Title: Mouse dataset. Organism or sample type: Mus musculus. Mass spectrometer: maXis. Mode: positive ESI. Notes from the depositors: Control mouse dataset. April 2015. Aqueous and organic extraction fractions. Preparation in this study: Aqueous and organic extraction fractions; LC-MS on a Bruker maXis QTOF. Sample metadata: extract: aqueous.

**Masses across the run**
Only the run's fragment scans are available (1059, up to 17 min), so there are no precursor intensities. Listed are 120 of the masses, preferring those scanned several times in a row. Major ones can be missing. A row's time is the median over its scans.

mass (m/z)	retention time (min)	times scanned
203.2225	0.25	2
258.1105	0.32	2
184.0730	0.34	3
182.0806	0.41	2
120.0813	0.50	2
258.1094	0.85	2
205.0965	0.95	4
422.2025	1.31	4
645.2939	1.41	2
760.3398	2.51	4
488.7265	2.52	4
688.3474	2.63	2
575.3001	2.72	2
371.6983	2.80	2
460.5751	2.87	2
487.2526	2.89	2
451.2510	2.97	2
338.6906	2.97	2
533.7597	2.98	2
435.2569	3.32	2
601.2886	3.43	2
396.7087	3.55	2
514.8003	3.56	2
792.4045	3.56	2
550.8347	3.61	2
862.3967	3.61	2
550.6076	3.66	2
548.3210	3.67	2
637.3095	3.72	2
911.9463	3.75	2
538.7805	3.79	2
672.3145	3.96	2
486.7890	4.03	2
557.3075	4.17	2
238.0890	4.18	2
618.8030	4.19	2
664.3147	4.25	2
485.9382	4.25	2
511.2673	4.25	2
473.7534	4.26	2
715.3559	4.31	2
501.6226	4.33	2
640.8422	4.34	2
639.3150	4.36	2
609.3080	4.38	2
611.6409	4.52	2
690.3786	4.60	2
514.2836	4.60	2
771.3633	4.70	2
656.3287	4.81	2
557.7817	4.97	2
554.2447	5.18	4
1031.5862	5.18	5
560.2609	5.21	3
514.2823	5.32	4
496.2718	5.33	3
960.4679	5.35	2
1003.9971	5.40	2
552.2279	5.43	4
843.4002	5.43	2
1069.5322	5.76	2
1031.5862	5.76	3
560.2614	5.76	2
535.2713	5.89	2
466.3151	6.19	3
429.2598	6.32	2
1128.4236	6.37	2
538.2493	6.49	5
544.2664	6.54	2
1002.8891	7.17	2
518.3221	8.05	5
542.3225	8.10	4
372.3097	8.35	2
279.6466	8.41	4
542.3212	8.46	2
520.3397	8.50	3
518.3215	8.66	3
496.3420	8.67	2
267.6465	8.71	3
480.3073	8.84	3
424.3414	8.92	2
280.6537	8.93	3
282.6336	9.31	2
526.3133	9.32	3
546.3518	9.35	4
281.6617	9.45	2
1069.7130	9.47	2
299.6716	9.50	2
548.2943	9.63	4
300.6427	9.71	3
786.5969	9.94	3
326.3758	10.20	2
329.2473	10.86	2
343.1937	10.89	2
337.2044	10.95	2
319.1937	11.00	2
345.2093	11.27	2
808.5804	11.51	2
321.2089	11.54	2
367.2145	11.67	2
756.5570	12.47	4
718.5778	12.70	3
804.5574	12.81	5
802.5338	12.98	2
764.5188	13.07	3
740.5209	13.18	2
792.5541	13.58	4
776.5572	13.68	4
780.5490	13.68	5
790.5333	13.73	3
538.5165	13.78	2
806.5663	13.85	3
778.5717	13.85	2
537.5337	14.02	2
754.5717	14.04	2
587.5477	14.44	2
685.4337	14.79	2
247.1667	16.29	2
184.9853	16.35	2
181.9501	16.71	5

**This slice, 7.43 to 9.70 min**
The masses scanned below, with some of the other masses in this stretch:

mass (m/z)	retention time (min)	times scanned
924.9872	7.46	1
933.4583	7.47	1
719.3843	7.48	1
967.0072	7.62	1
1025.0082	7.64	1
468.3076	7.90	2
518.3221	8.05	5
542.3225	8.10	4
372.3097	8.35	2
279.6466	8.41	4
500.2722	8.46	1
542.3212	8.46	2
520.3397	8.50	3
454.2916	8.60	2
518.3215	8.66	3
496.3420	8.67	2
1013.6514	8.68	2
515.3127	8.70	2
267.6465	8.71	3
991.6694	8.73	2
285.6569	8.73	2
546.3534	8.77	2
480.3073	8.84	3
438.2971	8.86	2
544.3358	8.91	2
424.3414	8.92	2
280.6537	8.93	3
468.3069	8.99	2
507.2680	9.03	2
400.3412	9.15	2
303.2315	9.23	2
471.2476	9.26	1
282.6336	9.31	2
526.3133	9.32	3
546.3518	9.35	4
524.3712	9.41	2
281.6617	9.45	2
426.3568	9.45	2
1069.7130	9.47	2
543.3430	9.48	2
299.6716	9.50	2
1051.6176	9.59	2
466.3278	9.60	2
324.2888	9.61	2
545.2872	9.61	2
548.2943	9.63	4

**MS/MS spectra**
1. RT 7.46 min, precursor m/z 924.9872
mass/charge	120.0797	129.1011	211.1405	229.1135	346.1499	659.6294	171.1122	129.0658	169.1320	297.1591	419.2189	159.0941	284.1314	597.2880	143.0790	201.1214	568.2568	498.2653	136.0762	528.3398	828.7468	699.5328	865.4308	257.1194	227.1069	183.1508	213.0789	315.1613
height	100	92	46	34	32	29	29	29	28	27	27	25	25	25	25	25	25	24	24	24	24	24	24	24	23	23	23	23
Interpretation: Fragments with one fitting formula: 136.0762 C8H10NO+.

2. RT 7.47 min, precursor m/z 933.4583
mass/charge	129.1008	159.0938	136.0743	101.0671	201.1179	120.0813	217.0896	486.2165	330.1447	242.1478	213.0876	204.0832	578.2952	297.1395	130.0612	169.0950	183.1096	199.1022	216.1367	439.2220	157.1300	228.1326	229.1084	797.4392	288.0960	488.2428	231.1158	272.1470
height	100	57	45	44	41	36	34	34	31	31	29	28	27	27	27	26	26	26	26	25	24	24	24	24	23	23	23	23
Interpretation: No confident match or formula.

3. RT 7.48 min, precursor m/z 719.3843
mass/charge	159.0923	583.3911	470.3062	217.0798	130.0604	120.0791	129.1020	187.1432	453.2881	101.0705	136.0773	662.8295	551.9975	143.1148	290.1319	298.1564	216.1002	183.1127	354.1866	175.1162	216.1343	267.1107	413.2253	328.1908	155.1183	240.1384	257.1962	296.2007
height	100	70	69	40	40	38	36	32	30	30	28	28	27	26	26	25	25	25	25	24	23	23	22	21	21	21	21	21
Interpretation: Level 4: C41H47FN8O3 | [M+H]+.
Fragment ions: 101.0705 C4H9N2O+ | 130.0604 C4H8N3O2+ | 136.0773 C5H11FNO2+ | 155.1183 C8H15N2O+ | 159.0923 C7H12FN2O+ | 187.1432 C9H19N2O2+ | 257.1962 C12H25N4O2+ | 290.1319 C20H17FN+ | 354.1866 C22H25FNO2+

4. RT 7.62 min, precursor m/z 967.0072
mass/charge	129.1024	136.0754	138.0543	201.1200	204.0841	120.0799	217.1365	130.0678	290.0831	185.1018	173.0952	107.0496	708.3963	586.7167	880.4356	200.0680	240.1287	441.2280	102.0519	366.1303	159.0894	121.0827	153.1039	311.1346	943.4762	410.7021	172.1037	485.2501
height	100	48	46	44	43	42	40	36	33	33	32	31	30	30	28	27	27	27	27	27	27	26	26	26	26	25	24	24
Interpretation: Fragments with one fitting formula: 107.0496 C7H7O+.

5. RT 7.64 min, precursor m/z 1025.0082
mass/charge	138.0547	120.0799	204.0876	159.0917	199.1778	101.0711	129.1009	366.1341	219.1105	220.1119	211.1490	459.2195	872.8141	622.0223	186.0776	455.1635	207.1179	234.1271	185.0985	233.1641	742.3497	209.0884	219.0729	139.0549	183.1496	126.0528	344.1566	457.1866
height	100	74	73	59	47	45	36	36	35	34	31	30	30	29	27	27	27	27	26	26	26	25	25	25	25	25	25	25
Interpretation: Fragments with one fitting formula: 101.0711 C4H9N2O+.

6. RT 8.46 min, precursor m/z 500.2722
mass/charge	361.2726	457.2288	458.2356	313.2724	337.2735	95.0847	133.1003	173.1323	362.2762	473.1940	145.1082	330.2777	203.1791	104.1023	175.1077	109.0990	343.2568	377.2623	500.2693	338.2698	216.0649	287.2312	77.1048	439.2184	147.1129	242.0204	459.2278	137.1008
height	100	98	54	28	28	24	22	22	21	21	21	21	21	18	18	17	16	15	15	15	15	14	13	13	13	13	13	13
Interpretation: A weak lead: LPE 18:2, C23H44NO7P, [M+Na]+. This scan alone may not settle the call.
Fragment ions: 95.0847 C7H11+ | 133.1003 C10H13+ | 173.1323 C13H17+ | 175.1077 C10H16NaO+ | 203.1791 C15H23+ | 216.0649 C12H10NO3+ | 287.2312 C18H32NaO+ | 313.2724 C19H37O3+ (C4H7NNaO4P lost) | 330.2777 C22H36NO+ | 337.2735 C21H37O3+ (C2H7NNaO4P lost) | 343.2568 C21H36NaO2+ (C2H8NO5P lost) | 377.2623 C21H38NaO4+ (C2H6NO3P lost) | 439.2184 C21H37NaO6P+ (C2H7NO lost) | 457.2288 C21H39NaO7P+ (C2H5N lost) | 500.2693 precursor

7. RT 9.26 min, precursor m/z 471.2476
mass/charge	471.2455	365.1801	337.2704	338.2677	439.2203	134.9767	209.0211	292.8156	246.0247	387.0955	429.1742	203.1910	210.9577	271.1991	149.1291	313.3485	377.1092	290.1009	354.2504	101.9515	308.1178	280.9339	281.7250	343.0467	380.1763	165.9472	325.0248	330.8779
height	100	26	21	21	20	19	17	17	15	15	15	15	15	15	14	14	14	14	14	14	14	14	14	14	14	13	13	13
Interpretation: Best ion formula, uncertain: C22H41NaO7P+. This spectrum alone may not be enough to confirm it. Some main peaks are unassigned, so the spectrum may be mixed.

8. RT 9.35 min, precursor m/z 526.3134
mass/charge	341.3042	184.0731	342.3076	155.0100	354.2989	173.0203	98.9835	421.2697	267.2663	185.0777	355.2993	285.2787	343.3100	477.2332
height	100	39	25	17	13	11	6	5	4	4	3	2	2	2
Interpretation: A weak lead: LPS 18:0, C24H48NO9P, [M+H]+.
Fragment ions: 98.9835 H4O4P+ | 155.0100 C3H8O5P+ | 173.0203 C3H10O6P+ | 184.0731 C5H15NO4P+ | 267.2663 C18H35O+ | 341.3042 C21H41O3+ (C3H8NO6P lost) | 354.2989 C21H40NO3+ (C3H9O6P lost) | 421.2697 C21H42O6P+ (C3H7NO3 lost)

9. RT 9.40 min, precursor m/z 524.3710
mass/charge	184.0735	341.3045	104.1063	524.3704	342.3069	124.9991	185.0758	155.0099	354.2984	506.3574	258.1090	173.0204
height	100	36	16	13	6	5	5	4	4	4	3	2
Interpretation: lysophosphatidylcholine; LPC 18:0; C26H54NO7P; [M+H]+. Branching and the place of the chain on the backbone are not determined.
Fragment ions: 104.1063 C5H14NO+ | 124.9991 C2H6O4P+ | 155.0099 C3H8O5P+ | 341.3045 C21H41O3+ (C5H14NO4P lost) | 354.2984 C21H40NO3+ | 506.3574 C26H53NO6P+ (H2O lost) | 524.3704 precursor

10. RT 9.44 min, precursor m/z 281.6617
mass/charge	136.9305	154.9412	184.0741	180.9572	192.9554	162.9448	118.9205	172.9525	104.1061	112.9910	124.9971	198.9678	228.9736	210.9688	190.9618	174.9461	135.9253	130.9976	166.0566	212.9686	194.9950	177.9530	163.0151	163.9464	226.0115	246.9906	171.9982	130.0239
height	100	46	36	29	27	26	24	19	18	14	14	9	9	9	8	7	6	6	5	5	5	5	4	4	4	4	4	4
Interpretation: Reads as inorganic or metal-containing ion.

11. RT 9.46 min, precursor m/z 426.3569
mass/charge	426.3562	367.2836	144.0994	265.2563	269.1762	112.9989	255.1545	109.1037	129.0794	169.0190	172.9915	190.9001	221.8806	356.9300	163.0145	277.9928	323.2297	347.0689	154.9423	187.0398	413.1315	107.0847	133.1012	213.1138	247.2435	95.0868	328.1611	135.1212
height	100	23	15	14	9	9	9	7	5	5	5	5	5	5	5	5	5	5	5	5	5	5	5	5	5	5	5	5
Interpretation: Best ion formula, uncertain: C25H48NO4+.

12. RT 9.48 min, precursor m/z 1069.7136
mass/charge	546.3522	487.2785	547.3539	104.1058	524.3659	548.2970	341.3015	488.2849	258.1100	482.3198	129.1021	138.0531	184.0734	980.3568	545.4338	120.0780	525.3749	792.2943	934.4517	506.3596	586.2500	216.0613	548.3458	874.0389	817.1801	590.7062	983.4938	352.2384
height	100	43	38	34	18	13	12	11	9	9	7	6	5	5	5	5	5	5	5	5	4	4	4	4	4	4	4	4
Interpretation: Comes out with scan 9, and together they fit one molecule, C26H54NO7P, as [M+H]+ there and [2M+Na]+ here. So this ion is probably C52H108N2NaO14P2+.

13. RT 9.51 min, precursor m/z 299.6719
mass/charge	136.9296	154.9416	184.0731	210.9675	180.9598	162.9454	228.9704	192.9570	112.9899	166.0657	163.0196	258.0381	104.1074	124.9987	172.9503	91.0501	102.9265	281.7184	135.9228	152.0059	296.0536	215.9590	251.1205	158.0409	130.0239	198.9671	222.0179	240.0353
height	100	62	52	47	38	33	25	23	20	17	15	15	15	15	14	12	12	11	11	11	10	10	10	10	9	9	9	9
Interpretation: Reads as inorganic or metal-containing ion.

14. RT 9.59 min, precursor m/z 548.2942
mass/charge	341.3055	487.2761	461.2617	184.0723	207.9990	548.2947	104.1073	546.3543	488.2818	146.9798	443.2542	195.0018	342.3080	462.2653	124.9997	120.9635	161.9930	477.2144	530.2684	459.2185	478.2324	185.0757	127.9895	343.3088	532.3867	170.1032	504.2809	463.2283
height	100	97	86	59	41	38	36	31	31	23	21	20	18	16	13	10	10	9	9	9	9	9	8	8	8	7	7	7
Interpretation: A weak lead: LPS 18:0, C24H48NO9P, [M+Na]+.
Fragment ions: 104.1073 C5H14NO+ | 146.9798 C2H5NaO4P+ | 195.0018 C3H9NaO6P+ | 341.3055 C21H41O3+ | 487.2761 C23H45NaO7P+ (CH3NO2 lost) | 548.2947 precursor

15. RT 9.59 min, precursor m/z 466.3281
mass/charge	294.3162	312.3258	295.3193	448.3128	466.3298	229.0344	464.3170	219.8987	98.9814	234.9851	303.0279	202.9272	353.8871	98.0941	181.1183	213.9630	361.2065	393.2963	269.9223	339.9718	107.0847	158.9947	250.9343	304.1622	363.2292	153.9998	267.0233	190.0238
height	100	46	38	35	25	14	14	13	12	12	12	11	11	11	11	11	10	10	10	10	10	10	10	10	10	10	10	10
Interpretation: A weak lead: LPE O-18:1, C23H48NO6P, [M+H]+.

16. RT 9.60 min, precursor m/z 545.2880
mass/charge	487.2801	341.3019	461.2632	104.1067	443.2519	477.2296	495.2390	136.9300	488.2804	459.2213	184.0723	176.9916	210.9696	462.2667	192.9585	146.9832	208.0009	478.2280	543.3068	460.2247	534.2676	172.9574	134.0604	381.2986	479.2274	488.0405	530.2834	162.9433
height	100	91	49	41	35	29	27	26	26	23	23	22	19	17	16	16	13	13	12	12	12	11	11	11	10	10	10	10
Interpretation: Best ion formula, uncertain: C25H47NaO9P+. Another ion of the same compound would help confirm this.
Fragment ions: 146.9832 C4H4O4P+ | 176.9916 C3H7NaO5P+ | 341.3019 C21H41O3+ | 381.2986 C23H41O4+ (C2H6NaO5P lost)

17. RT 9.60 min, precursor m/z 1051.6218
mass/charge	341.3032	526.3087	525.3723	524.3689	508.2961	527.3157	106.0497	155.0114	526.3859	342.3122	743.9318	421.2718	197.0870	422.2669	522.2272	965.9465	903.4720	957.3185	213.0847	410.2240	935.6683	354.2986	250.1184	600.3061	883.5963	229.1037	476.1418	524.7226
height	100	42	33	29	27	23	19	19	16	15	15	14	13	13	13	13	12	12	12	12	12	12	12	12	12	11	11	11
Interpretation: Appears at about the same time as scan 14, and the two masses fit one molecule, C24H48NO9P, as [M+Na]+ there and [2M+H]+ here. The ion is then C48H97N2O18P2+.

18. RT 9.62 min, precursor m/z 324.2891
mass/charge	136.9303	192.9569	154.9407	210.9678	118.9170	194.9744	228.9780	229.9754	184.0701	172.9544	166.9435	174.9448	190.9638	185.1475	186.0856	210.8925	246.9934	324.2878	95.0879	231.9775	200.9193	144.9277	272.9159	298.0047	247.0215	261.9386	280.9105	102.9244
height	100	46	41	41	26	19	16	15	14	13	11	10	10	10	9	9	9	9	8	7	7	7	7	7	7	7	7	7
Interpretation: Best ion formula, uncertain: C20H38NO2+. Some main peaks are unassigned, so the spectrum may be mixed.

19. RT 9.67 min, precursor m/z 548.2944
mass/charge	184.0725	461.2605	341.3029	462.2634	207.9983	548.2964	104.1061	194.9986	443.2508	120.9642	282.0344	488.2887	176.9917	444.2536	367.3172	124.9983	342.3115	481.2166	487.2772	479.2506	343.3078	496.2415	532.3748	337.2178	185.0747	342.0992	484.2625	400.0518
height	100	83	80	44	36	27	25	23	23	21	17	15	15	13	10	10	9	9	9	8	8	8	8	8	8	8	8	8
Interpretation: Best ion formula, uncertain: C24H48NNaO9P+.
Fragment ions: 104.1061 C5H14NO+ | 176.9917 C3H7NaO5P+ | 341.3029 C21H41O3+ | 342.3115 C22H41NNa+ | 487.2772 C23H45NaO7P+ (CH3NO2 lost) | 548.2964 precursor

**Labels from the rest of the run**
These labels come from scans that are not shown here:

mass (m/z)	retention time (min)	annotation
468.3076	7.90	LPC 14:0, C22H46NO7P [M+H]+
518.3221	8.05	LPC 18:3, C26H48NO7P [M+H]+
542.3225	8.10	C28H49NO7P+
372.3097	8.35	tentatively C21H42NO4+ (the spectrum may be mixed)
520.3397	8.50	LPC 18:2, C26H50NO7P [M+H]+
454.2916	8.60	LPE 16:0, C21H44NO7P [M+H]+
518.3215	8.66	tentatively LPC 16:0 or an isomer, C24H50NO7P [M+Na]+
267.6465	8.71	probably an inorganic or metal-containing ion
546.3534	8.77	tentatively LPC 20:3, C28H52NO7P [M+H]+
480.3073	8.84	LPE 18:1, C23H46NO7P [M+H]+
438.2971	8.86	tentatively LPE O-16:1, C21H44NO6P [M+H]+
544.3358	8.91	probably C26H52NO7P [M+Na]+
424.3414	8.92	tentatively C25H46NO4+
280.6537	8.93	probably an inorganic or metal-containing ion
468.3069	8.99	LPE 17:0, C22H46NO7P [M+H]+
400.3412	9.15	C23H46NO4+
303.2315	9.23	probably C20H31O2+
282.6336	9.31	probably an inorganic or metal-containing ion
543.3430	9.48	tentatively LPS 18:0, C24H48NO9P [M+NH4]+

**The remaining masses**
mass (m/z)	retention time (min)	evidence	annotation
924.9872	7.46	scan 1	unknown
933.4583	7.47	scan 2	unknown
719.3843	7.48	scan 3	probably C41H47FN8O3 [M+H]+
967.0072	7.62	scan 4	unknown
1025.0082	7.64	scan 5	unknown
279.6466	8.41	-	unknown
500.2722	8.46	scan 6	tentatively LPE 18:2, C23H44NO7P [M+Na]+
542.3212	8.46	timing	probably [M+Na]+ of the molecule that gives 520.3397 (LPC 18:2)
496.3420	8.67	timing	probably [M+H]+ of the molecule that gives 518.3215 (tentatively LPC 16:0 or an isomer)
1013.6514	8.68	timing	probably [2M+Na]+ of the molecule that gives 518.3215 (tentatively LPC 16:0 or an isomer)
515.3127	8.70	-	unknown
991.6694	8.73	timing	probably [2M+H]+ of the molecule that gives 518.3215 (tentatively LPC 16:0 or an isomer)
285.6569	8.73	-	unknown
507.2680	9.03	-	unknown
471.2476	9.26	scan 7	tentatively C22H41NaO7P+ (the spectrum may be mixed)
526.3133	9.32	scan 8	tentatively LPS 18:0, C24H48NO9P [M+H]+
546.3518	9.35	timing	probably [M+Na]+ of the molecule that gives 524.3712 (LPC 18:0)
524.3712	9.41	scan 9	LPC 18:0, C26H54NO7P [M+H]+
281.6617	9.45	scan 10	probably an inorganic or metal-containing ion
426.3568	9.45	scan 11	tentatively C25H48NO4+
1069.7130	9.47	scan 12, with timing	probably [2M+Na]+ of the molecule that gives 524.3712 (LPC 18:0)
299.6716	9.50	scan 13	probably an inorganic or metal-containing ion
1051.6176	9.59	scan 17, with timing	probably [2M+H]+ of the molecule that gives 548.2943 (tentatively LPS 18:0)
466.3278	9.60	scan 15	tentatively LPE O-18:1, C23H48NO6P [M+H]+
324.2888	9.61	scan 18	tentatively C20H38NO2+ (the spectrum may be mixed)
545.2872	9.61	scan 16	tentatively C25H47NaO9P+
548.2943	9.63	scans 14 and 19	tentatively LPS 18:0, C24H48NO9P [M+Na]+

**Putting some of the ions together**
- At 8.50 min, 2 masses probably come from one molecule, LPC 18:2 (C26H50NO7P): 520.3397 [M+H]+ and 542.3212 [M+Na]+.
- At 8.66 min, 4 masses probably come from one molecule, tentatively LPC 16:0 or an isomer (C24H50NO7P): 518.3215 [M+Na]+, 496.3420 [M+H]+, 991.6694 [2M+H]+ and 1013.6514 [2M+Na]+.
- At 9.41 min, 3 masses probably come from one molecule, LPC 18:0 (C26H54NO7P): 524.3712 [M+H]+, 546.3518 [M+Na]+ and 1069.7130 [2M+Na]+.
- At 9.63 min, 2 masses probably come from one molecule, tentatively LPS 18:0 (C24H48NO9P): 548.2943 [M+Na]+ and 1051.6176 [2M+H]+.